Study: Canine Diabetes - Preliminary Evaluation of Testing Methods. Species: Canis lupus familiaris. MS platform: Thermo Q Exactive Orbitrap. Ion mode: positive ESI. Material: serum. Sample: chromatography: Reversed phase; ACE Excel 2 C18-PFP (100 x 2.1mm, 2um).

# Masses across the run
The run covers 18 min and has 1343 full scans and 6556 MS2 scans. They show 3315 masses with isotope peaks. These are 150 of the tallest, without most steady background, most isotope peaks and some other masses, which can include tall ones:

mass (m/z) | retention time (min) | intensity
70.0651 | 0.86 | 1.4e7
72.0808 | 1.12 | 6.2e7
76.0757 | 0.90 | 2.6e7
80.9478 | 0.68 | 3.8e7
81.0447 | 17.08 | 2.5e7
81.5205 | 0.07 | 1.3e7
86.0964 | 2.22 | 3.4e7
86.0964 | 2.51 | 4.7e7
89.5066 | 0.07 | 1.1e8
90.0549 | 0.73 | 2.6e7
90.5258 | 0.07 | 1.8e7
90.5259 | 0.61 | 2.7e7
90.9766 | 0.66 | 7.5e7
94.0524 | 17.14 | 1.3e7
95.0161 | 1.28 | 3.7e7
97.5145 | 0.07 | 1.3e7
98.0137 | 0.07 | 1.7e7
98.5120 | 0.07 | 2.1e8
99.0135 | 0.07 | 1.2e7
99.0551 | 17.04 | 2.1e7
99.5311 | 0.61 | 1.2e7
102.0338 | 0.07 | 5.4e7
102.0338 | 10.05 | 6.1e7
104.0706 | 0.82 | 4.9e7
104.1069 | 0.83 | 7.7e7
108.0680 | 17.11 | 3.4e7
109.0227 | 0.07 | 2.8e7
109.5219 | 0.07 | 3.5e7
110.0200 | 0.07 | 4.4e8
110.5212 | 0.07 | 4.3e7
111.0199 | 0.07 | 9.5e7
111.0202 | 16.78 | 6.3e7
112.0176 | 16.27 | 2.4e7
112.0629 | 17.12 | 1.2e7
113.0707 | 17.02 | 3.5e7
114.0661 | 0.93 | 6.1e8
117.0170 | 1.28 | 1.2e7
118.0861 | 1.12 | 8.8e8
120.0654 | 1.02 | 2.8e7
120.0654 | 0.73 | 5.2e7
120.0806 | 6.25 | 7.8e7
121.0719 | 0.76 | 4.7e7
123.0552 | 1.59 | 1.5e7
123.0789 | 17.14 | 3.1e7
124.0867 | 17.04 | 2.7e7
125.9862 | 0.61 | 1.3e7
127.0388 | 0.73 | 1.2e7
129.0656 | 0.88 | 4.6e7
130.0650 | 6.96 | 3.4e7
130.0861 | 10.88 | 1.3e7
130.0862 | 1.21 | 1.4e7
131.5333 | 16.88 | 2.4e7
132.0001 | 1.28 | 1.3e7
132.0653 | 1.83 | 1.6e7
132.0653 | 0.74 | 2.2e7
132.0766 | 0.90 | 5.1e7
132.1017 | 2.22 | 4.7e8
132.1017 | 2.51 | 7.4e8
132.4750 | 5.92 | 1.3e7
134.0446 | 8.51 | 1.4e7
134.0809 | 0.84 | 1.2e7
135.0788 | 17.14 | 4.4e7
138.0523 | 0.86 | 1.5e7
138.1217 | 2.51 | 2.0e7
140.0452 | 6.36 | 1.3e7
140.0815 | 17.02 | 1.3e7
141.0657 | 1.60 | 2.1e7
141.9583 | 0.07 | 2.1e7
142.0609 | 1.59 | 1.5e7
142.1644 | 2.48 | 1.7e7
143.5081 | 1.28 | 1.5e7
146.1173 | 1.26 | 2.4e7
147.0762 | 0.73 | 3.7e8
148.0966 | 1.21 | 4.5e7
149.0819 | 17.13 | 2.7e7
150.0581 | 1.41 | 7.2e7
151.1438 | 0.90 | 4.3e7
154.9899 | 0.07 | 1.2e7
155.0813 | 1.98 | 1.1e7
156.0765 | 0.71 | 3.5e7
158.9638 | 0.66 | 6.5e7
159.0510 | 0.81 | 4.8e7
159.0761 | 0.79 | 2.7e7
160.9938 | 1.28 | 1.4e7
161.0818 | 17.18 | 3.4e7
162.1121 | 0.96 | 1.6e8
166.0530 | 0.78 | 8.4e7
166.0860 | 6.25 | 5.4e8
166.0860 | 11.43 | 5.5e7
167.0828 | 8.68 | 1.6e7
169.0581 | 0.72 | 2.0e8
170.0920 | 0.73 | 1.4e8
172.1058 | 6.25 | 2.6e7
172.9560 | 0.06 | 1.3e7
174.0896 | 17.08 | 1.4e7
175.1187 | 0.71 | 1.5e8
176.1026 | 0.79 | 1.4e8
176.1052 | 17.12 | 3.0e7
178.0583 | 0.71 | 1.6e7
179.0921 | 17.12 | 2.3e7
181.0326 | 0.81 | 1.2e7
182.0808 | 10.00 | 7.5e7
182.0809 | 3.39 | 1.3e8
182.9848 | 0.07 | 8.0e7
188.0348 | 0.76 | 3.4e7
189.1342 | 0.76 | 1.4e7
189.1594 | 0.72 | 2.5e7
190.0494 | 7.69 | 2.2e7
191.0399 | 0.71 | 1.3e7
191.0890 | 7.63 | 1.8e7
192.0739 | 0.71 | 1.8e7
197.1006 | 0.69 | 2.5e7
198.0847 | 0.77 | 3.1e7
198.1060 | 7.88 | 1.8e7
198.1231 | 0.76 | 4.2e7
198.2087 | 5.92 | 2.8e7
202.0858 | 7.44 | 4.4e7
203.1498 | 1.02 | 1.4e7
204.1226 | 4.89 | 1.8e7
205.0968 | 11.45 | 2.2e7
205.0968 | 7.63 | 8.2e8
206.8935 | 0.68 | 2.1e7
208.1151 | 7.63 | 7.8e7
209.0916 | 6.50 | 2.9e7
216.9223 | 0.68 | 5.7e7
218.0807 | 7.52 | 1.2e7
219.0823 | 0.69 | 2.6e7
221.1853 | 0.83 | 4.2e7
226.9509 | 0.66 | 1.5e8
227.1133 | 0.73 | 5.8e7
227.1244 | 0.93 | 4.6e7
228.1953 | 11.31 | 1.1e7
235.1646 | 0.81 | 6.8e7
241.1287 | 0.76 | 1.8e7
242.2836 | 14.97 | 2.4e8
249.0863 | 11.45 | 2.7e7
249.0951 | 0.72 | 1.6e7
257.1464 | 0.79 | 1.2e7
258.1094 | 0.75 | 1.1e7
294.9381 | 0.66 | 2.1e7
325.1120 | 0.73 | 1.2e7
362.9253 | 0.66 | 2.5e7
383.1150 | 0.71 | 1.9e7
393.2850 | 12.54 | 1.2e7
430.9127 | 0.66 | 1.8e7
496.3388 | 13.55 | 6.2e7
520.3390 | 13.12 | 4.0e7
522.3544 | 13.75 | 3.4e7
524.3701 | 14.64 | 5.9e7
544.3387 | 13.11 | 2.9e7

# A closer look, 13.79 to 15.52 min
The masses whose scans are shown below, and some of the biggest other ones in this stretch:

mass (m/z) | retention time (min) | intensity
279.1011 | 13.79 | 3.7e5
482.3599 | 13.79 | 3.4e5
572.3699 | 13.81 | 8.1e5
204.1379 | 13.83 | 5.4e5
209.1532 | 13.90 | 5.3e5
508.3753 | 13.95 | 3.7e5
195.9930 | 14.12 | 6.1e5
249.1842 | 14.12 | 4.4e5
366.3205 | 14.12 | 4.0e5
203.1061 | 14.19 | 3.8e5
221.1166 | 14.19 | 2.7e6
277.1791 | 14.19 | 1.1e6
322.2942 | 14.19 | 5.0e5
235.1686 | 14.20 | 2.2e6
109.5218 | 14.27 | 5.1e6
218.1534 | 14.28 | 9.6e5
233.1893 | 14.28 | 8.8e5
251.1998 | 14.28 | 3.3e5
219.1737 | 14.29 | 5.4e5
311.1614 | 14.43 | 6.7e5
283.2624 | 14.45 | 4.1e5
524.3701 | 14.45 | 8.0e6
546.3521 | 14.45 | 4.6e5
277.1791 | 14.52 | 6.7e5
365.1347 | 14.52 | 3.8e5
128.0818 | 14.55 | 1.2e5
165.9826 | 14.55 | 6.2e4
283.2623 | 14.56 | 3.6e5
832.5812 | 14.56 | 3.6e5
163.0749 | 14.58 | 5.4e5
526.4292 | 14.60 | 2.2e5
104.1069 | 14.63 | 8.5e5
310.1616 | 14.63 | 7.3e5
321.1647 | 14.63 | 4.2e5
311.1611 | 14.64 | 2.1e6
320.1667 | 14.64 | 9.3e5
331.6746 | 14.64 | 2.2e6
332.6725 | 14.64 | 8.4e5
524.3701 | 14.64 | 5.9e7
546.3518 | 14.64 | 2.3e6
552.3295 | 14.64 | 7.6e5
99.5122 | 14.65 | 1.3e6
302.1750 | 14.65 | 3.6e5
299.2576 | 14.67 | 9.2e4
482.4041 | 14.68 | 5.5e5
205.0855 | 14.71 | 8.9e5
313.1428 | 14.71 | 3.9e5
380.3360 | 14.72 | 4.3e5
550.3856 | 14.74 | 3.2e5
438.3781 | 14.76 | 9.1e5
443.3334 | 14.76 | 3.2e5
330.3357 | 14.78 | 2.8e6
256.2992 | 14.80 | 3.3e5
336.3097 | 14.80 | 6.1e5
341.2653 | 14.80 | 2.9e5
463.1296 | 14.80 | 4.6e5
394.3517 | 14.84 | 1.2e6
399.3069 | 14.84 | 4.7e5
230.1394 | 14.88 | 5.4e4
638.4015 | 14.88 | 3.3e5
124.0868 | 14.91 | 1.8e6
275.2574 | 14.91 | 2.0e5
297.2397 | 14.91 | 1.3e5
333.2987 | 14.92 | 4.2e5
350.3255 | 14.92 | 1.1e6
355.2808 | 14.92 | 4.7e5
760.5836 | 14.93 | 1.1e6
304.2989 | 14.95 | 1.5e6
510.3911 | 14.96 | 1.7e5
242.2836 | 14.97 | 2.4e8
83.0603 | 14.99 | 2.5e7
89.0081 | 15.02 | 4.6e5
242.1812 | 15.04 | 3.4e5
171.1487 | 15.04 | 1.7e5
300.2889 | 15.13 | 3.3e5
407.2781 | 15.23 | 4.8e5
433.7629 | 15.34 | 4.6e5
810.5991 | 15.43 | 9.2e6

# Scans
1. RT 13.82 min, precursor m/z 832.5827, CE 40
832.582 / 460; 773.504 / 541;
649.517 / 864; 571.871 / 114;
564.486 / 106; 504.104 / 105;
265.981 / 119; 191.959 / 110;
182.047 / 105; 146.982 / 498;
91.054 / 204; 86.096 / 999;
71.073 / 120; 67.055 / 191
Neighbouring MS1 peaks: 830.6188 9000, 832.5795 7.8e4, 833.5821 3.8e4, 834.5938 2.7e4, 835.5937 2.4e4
Best ion formula, uncertain: C46H84NNaO8P+. Estimated probability 0.72. Likely class: Glycerophospholipids.
Annotated peaks: 67.055: C5H7+; 86.096: C5H12N+; 91.054: C7H7+; 146.982: C2H5NaO4P+; 832.582: precursor

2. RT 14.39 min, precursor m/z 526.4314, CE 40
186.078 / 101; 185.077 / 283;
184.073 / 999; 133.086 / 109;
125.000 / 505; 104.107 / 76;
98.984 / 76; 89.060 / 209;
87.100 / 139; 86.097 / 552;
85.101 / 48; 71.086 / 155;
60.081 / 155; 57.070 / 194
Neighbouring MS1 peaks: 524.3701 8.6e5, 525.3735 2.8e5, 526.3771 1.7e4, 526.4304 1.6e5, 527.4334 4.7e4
No formula scored well. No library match.

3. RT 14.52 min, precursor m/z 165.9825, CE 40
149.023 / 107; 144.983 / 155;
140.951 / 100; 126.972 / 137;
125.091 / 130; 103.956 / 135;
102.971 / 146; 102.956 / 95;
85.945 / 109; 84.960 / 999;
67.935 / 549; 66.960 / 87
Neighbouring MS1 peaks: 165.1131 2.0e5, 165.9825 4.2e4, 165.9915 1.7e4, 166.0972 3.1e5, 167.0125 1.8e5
Likely inorganic or metal-containing ion. Estimated probability 0.80. The spectrum may be mixed.

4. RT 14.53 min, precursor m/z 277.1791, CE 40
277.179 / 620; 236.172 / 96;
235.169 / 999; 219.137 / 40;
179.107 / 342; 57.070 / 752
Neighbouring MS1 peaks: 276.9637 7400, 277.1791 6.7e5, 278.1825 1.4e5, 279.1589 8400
Composition C17H25O3+; not identified further. Estimated probability 0.99.
Annotated peaks: 57.070: C4H9+; 179.107: C11H15O2+ loss of C6H10O; 235.169: C15H23O2+ loss of C2H2O; 277.179: precursor

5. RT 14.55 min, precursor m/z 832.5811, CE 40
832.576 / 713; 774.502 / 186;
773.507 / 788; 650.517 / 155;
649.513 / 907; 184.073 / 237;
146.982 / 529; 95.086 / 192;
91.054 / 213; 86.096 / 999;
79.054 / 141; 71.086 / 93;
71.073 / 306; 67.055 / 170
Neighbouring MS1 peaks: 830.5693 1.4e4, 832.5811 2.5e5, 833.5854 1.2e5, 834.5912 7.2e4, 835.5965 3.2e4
Mass differences fit C3H9N to 773.507. No formula scored well. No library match.

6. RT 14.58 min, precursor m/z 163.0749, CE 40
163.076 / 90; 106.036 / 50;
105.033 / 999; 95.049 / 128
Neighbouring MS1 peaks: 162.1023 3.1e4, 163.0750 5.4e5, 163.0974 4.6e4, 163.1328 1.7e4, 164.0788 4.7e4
Composition C10H11O2+; not identified further. Estimated probability 1.00.
Annotated peaks: 95.049: C6H7O+ loss of C4H4O; 105.033: C7H5O+ loss of C3H6O; 163.076: precursor

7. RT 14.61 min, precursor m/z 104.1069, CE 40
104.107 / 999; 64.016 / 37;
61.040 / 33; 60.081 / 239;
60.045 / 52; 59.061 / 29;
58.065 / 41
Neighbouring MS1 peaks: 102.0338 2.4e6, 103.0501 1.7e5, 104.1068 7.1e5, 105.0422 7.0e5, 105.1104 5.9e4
Composition C5H14NO+; not identified further. Estimated probability 1.00. Likely class: Organonitrogen compounds. May be an in-source fragment.
Annotated peaks: 58.065: C3H8N+ loss of C2H6O; 60.045: C2H6NO+ loss of C3H8; 60.081: C3H10N+ loss of C2H4O; 104.107: precursor

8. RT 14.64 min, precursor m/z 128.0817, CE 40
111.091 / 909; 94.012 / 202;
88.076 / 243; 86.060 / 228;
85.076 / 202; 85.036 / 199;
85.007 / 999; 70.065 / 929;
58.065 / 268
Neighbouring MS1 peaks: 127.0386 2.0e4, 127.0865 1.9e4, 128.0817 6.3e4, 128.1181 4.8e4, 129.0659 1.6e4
Best ion formula, uncertain: C5H10N3O+. The call may need more than this one scan. Much of the strong signal is not assigned to this ion.

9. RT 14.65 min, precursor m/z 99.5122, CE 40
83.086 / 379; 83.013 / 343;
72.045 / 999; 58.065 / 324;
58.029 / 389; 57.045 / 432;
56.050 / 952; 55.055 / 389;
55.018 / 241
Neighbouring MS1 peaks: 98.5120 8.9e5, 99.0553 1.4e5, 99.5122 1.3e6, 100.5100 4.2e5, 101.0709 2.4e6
No formula scored well. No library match.

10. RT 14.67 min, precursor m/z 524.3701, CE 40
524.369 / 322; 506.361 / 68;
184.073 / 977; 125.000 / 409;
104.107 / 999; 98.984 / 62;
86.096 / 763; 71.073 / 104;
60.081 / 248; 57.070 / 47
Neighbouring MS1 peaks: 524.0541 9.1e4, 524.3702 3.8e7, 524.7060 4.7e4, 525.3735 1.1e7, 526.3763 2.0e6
Fragments are those of a lysophosphatidylcholine. Mass fits LPC 18:0, C26H54NO7P, as [M+H]+. The spectrum gives chain length, not branching or attachment site.
Annotated peaks: 57.070: C4H9+; 60.081: C3H10N+; 86.096: C5H12N+; 98.984: H4O4P+; 104.107: C5H14NO+; 125.000: C2H6O4P+; 184.073: C5H15NO4P+; 506.361: C26H53NO6P+ loss of H2O; 524.369: precursor

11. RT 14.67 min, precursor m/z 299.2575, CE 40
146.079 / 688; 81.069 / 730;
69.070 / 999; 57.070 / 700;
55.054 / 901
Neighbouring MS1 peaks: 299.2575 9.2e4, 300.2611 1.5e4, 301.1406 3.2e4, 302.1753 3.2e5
Composition C18H35O3+; not identified further. Estimated probability 1.00.
Annotated peaks: 55.054: C4H7+; 57.070: C4H9+; 69.070: C5H9+; 81.069: C6H9+

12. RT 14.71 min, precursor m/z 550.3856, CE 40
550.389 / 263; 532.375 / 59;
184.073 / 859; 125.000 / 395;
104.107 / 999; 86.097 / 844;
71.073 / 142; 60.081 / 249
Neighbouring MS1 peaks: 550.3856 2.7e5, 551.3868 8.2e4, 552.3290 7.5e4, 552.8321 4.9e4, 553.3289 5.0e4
LPC 20:1, C28H56NO7P, [M+H]+; lysophosphatidylcholine by its class-specific fragments. The chain is known only by its carbons and double bonds.
Annotated peaks: 60.081: C3H10N+; 86.097: C5H12N+; 104.107: C5H14NO+; 125.000: C2H6O4P+; 184.073: C5H15NO4P+; 532.375: C28H55NO6P+ loss of H2O; 550.389: precursor

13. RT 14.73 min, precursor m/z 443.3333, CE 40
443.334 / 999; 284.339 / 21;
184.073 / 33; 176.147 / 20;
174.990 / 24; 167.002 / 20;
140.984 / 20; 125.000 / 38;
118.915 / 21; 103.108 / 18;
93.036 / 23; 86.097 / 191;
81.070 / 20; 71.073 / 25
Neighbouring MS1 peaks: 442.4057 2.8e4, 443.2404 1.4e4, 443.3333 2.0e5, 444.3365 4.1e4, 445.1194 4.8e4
No formula scored well. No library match.

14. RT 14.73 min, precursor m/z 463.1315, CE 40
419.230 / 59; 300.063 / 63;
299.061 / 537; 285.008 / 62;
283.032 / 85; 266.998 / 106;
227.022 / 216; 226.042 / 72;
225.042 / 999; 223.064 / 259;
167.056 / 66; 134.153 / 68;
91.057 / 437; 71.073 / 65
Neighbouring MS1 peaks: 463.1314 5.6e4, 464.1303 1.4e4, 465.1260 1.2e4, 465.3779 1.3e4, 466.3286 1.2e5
Likely siloxane background ion. Estimated probability 0.92.

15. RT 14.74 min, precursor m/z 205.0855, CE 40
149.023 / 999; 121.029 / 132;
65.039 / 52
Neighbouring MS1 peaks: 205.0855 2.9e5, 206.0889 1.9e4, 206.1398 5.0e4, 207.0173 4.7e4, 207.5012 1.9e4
[M+H-H2O]+ of C12H14O4, probably Monobutyl phthalate, CCCCOC(=O)c1ccccc1C(=O)O. Estimated probability 0.82. Likely class: Benzene and substituted derivatives.
Annotated peaks: 65.039: C5H5+; 121.029: C7H5O2+ (*c1ccccc1C(=O)O); 149.023: C8H5O3+ (*C(=O)c1ccccc1C(=O)O)
Structure candidates for C12H14O4 [M+H-H2O]+, most likely first: Monobutyl phthalate, CCCCOC(=O)c1ccccc1C(=O)O (82%); none of these (18%)

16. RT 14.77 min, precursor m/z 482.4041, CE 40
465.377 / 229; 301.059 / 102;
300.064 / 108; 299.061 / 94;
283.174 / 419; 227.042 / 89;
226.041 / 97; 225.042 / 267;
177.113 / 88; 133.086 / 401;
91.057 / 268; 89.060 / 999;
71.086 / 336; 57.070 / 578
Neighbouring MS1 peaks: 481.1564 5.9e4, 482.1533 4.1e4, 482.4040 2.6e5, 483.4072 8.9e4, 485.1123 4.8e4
C25H56NO7+; most likely C25H52O7 as [M+NH4]+. No structure assigned. Estimated probability 0.94.
Annotated peaks: 57.070: C4H9+; 71.086: C5H11+; 283.174: C12H27O7+; 465.377: C25H53O7+ loss of NH3

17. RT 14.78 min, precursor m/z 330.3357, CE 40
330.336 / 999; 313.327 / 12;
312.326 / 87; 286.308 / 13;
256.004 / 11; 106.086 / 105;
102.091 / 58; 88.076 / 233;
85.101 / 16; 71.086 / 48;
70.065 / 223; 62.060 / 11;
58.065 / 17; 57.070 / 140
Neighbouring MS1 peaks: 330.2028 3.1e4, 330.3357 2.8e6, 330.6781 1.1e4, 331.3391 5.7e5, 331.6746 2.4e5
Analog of Lauryldiethanolamine (CCCCCCCCCCCCN(CCO)CCO); mass difference +56.0626, +C4H8. That gives C20H43NO2 ([M+H]+). Likely change: C4H8 more (longer chain).
Annotated peaks: 57.070: C4H9+; 58.065: C3H8N+; 62.060: C2H8NO+; 70.065: C4H8N+; 71.086: C5H11+; 85.101: C6H13+; 88.076: C4H10NO+; 102.091: C5H12NO+; 106.086: C4H12NO2+; 312.326: C20H42NO+ loss of H2O; 330.336: precursor

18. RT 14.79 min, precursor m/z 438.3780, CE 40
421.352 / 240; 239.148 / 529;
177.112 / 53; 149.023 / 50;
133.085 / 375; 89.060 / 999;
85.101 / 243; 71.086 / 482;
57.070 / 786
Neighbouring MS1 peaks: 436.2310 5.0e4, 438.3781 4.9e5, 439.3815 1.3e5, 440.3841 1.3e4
C23H52NO6+; most likely C23H48O6 as [M+NH4]+. No structure assigned. Estimated probability 0.98.
Annotated peaks: 57.070: C4H9+; 71.086: C5H11+; 85.101: C6H13+; 239.148: C10H23O6+; 421.352: C23H49O6+ loss of NH3

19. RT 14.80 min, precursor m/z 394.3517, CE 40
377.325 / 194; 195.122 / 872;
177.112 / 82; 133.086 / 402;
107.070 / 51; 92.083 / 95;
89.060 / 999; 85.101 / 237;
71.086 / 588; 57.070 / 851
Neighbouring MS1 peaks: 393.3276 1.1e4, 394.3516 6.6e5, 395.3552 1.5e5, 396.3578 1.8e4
C21H48NO5+; most likely C21H44O5 as [M+NH4]+. No structure assigned. Estimated probability 0.98. Likely class: Organooxygen compounds.
Annotated peaks: 57.070: C4H9+; 71.086: C5H11+; 85.101: C6H13+; 107.070: C4H11O3+; 195.122: C8H19O5+; 377.325: C21H45O5+ loss of NH3

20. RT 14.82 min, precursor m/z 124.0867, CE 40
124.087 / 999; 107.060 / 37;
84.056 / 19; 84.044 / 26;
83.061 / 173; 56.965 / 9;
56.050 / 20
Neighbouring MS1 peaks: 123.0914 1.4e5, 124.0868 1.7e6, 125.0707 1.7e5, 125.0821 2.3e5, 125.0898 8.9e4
Composition C6H10N3+; not identified further. Estimated probability 1.00. Likely class: Diazines.
Annotated peaks: 56.050: C3H6N+ loss of C3H4N2; 83.061: C4H7N2+ loss of C2H3N; 84.056: C3H6N3+ loss of C3H4; 107.060: C6H7N2+ loss of NH3; 124.087: precursor

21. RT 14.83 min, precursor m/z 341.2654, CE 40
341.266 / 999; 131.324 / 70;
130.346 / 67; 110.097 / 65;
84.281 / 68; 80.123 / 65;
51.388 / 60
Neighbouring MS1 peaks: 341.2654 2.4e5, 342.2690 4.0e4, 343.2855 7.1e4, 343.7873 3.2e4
Composition C18H38NaO4+; not identified further. Another ion of the same compound would help confirm this.

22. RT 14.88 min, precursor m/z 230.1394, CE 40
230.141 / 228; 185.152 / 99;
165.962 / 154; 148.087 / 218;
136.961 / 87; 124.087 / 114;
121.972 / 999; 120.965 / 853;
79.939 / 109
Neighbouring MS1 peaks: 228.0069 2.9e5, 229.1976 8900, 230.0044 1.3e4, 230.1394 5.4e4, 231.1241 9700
Best ion formula, uncertain: C12H16N5+. Another ion of the same compound would help confirm this. Much of the strong signal is not assigned to this ion.

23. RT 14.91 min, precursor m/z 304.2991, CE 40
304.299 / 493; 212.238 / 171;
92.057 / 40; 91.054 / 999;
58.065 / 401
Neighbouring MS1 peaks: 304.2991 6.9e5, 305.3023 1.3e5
Composition C21H38N+; not identified further. Estimated probability 1.00. Likely class: Benzene and substituted derivatives.
Annotated peaks: 58.065: C3H8N+; 91.054: C7H7+; 212.238: C14H30N+ loss of C7H8; 304.299: precursor

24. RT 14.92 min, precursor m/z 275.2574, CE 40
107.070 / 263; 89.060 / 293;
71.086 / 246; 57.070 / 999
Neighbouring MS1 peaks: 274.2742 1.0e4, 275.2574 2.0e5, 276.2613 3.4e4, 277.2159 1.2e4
[M+H]+ of C16H34O3; probably 2-(2-dodecoxyethoxy)ethanol, CCCCCCCCCCCCOCCOCCO or a near isomer. Estimated probability 0.74.
Annotated peaks: 57.070: C4H9+; 71.086: C5H11+; 107.070: C4H11O3+

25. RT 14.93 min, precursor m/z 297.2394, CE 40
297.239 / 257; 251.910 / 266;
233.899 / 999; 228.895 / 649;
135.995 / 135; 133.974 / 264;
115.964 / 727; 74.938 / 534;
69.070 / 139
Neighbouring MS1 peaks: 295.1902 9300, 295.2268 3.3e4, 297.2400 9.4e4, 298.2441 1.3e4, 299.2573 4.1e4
Comes out with scan 24, and the two masses fit one molecule, C16H34O3, as [M+H]+ there and [M+Na]+ here. The ion is then C16H34NaO3+.

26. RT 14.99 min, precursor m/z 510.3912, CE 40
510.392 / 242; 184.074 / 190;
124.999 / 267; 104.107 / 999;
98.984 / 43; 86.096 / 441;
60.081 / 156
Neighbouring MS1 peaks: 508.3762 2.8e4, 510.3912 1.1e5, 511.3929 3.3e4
C26H57NO6P+; most likely C26H56NO6P as [M+H]+. No structure assigned. Estimated probability 0.91. Likely class: Glycerophospholipids.
Annotated peaks: 60.081: C3H10N+; 86.096: C5H12N+; 98.984: H4O4P+; 104.107: C5H14NO+; 124.999: C2H6O4P+; 184.074: C5H15NO4P+; 510.392: precursor

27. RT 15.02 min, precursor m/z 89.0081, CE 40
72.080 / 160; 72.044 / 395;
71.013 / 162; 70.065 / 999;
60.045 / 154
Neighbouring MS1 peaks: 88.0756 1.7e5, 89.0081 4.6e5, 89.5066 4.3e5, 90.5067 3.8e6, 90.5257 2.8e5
No formula scored well. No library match. The spectrum may be mixed.

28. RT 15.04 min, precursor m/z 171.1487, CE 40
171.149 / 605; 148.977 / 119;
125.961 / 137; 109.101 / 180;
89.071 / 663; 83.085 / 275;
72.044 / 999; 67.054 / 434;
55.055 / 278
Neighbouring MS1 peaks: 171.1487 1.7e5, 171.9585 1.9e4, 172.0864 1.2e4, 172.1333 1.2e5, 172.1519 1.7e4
C9H19N2O+; most likely C9H18N2O as [M+H]+. No structure assigned. Estimated probability 0.87.
Annotated peaks: 55.055: C4H7+; 67.054: C5H7+; 72.044: C3H6NO+ loss of C6H13N; 83.085: C6H11+ loss of C3H8N2O; 89.071: C3H9N2O+ loss of C6H10; 109.101: C8H13+ loss of CH6N2O; 171.149: precursor
Structure candidates for C9H18N2O [M+H]+, most likely first: 3-Cyclohexyl-1,1-dimethylurea, CN(C)C(=O)NC1CCCCC1 (27%); none of these (73%)

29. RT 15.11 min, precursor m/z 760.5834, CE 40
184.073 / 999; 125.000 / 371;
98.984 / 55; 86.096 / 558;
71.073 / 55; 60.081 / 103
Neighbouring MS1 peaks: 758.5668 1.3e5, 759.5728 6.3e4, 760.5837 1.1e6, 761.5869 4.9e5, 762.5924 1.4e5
Lipid: PC 34:1 (C42H82NO8P, [M+H]+). Only the total of carbons and double bonds is known.
Annotated peaks: 60.081: C3H10N+; 86.096: C5H12N+; 98.984: H4O4P+; 125.000: C2H6O4P+; 184.073: C5H15NO4P+

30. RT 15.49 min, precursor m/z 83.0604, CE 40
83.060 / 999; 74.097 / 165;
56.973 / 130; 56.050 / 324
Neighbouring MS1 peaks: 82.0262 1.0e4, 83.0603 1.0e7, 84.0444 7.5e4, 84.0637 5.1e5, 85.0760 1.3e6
C4H7N2+; most likely C4H6N2 as [M+H]+. No structure assigned. Estimated probability 0.95.
Annotated peaks: 56.050: C3H6N+ loss of HCN; 83.060: precursor
Structure candidates for C4H6N2 [M+H]+, most likely first: Fomepizole, Cc1cn[nH]c1 (25%); 4-methylimidazole, Cc1cnc[nH]1 (6%); none of these (69%)

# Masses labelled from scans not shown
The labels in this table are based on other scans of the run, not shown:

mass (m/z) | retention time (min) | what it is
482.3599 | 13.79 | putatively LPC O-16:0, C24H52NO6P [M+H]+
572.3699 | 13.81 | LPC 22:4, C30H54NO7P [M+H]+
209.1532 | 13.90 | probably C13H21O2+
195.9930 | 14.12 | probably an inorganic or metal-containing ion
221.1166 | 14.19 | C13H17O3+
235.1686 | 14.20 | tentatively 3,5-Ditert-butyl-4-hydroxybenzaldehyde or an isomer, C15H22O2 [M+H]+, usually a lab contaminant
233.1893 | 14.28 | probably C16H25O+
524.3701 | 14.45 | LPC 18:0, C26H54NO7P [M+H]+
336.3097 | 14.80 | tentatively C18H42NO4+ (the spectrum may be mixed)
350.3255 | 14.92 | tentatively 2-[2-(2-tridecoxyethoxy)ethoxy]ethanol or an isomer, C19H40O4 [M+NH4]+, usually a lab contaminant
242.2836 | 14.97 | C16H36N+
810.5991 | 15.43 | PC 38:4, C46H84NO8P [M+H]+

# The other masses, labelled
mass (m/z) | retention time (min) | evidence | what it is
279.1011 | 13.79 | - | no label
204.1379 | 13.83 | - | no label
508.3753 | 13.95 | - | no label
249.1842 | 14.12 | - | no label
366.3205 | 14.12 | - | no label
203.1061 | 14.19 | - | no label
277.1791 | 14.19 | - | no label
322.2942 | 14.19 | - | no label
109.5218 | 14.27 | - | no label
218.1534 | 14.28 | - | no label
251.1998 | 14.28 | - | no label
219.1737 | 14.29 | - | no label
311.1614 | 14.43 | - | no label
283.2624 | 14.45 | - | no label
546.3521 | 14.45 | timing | probably [M+Na]+ of the molecule that gives 524.3701 (LPC 18:0)
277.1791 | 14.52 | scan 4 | C17H25O3+
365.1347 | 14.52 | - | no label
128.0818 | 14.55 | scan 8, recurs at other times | tentatively C5H10N3O+ (the spectrum may be mixed) (perhaps background, or a peak's tail)
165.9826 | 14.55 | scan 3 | probably an inorganic or metal-containing ion
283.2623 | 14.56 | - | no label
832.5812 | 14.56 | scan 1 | tentatively C46H84NNaO8P+
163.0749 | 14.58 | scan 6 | C10H11O2+
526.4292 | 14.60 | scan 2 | no label
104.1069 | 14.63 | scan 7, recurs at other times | C5H14NO+ (perhaps background, or a peak's tail)
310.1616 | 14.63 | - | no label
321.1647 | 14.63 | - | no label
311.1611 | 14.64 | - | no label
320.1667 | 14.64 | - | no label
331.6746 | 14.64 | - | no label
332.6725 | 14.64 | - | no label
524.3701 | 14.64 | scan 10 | LPC 18:0, C26H54NO7P [M+H]+
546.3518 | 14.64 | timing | probably [M+Na]+ of the molecule that gives 524.3701 (LPC 18:0)
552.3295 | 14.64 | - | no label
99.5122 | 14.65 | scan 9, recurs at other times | no label (perhaps background, or a peak's tail)
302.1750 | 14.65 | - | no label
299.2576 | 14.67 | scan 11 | C18H35O3+
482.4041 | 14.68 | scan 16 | probably C25H52O7 [M+NH4]+
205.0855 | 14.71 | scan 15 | likely Monobutyl phthalate, C12H14O4 [M+H-H2O]+, usually a lab contaminant
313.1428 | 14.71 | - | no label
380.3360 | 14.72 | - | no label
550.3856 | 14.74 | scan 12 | LPC 20:1, C28H56NO7P [M+H]+
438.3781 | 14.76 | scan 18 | probably C23H48O6 [M+NH4]+
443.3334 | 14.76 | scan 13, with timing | probably [M+Na]+ of the molecule that gives 438.3781 (C23H48O6)
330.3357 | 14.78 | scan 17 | probably C20H43NO2 [M+H]+
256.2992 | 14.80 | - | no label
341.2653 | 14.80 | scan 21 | probably C18H38NaO4+
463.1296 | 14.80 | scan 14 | probably a siloxane background ion
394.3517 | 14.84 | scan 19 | probably C21H44O5 [M+NH4]+
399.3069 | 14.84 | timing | probably [M+Na]+ of the molecule that gives 394.3517 (C21H44O5)
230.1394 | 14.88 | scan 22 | tentatively C12H16N5+ (the spectrum may be mixed)
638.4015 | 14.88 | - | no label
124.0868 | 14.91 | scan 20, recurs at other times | C6H10N3+ (perhaps background, or a peak's tail)
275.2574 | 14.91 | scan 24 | likely 2-(2-dodecoxyethoxy)ethanol or an isomer, C16H34O3 [M+H]+, usually a lab contaminant
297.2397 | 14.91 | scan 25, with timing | probably [M+Na]+ of the molecule that gives 275.2574 (likely 2-(2-dodecoxyethoxy)ethanol or an isomer), usually a lab contaminant
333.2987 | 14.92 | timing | probably [M+H]+ of the molecule that gives 350.3255 (tentatively 2-[2-(2-tridecoxyethoxy)ethoxy]ethanol or an isomer), usually a lab contaminant
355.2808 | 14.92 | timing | probably [M+Na]+ of the molecule that gives 350.3255 (tentatively 2-[2-(2-tridecoxyethoxy)ethoxy]ethanol or an isomer), usually a lab contaminant
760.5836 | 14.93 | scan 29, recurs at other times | PC 34:1, C42H82NO8P [M+H]+ (perhaps background, or a peak's tail)
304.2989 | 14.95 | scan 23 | C21H38N+
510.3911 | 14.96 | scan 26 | probably C26H56NO6P [M+H]+
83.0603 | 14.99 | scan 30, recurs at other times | probably C4H6N2 [M+H]+ (perhaps background, or a peak's tail)
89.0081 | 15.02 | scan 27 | no label
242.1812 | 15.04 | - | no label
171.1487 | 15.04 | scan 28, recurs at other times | probably C9H18N2O [M+H]+ (perhaps background, or a peak's tail)
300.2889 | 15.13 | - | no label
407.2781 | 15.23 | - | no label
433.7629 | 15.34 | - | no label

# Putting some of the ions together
- At 14.45 min, 2 masses probably come from one molecule, LPC 18:0 (C26H54NO7P): 524.3701 [M+H]+ and 546.3521 [M+Na]+.
- At 14.64 min, 2 masses probably come from one molecule, LPC 18:0 (C26H54NO7P): 524.3701 [M+H]+ and 546.3518 [M+Na]+.
- At 14.76 min, 2 masses probably come from one molecule, C23H48O6: 438.3781 [M+NH4]+ and 443.3334 [M+Na]+.
- At 14.84 min, 2 masses probably come from one molecule, C21H44O5: 394.3517 [M+NH4]+ and 399.3069 [M+Na]+.
- At 14.91 min, 2 masses probably come from one molecule, likely 2-(2-dodecoxyethoxy)ethanol or an isomer (C16H34O3), usually a lab contaminant: 275.2574 [M+H]+ and 297.2397 [M+Na]+.
- At 14.92 min, 3 masses probably come from one molecule, tentatively 2-[2-(2-tridecoxyethoxy)ethoxy]ethanol or an isomer (C19H40O4), usually a lab contaminant: 350.3255 [M+NH4]+, 333.2987 [M+H]+ and 355.2808 [M+Na]+.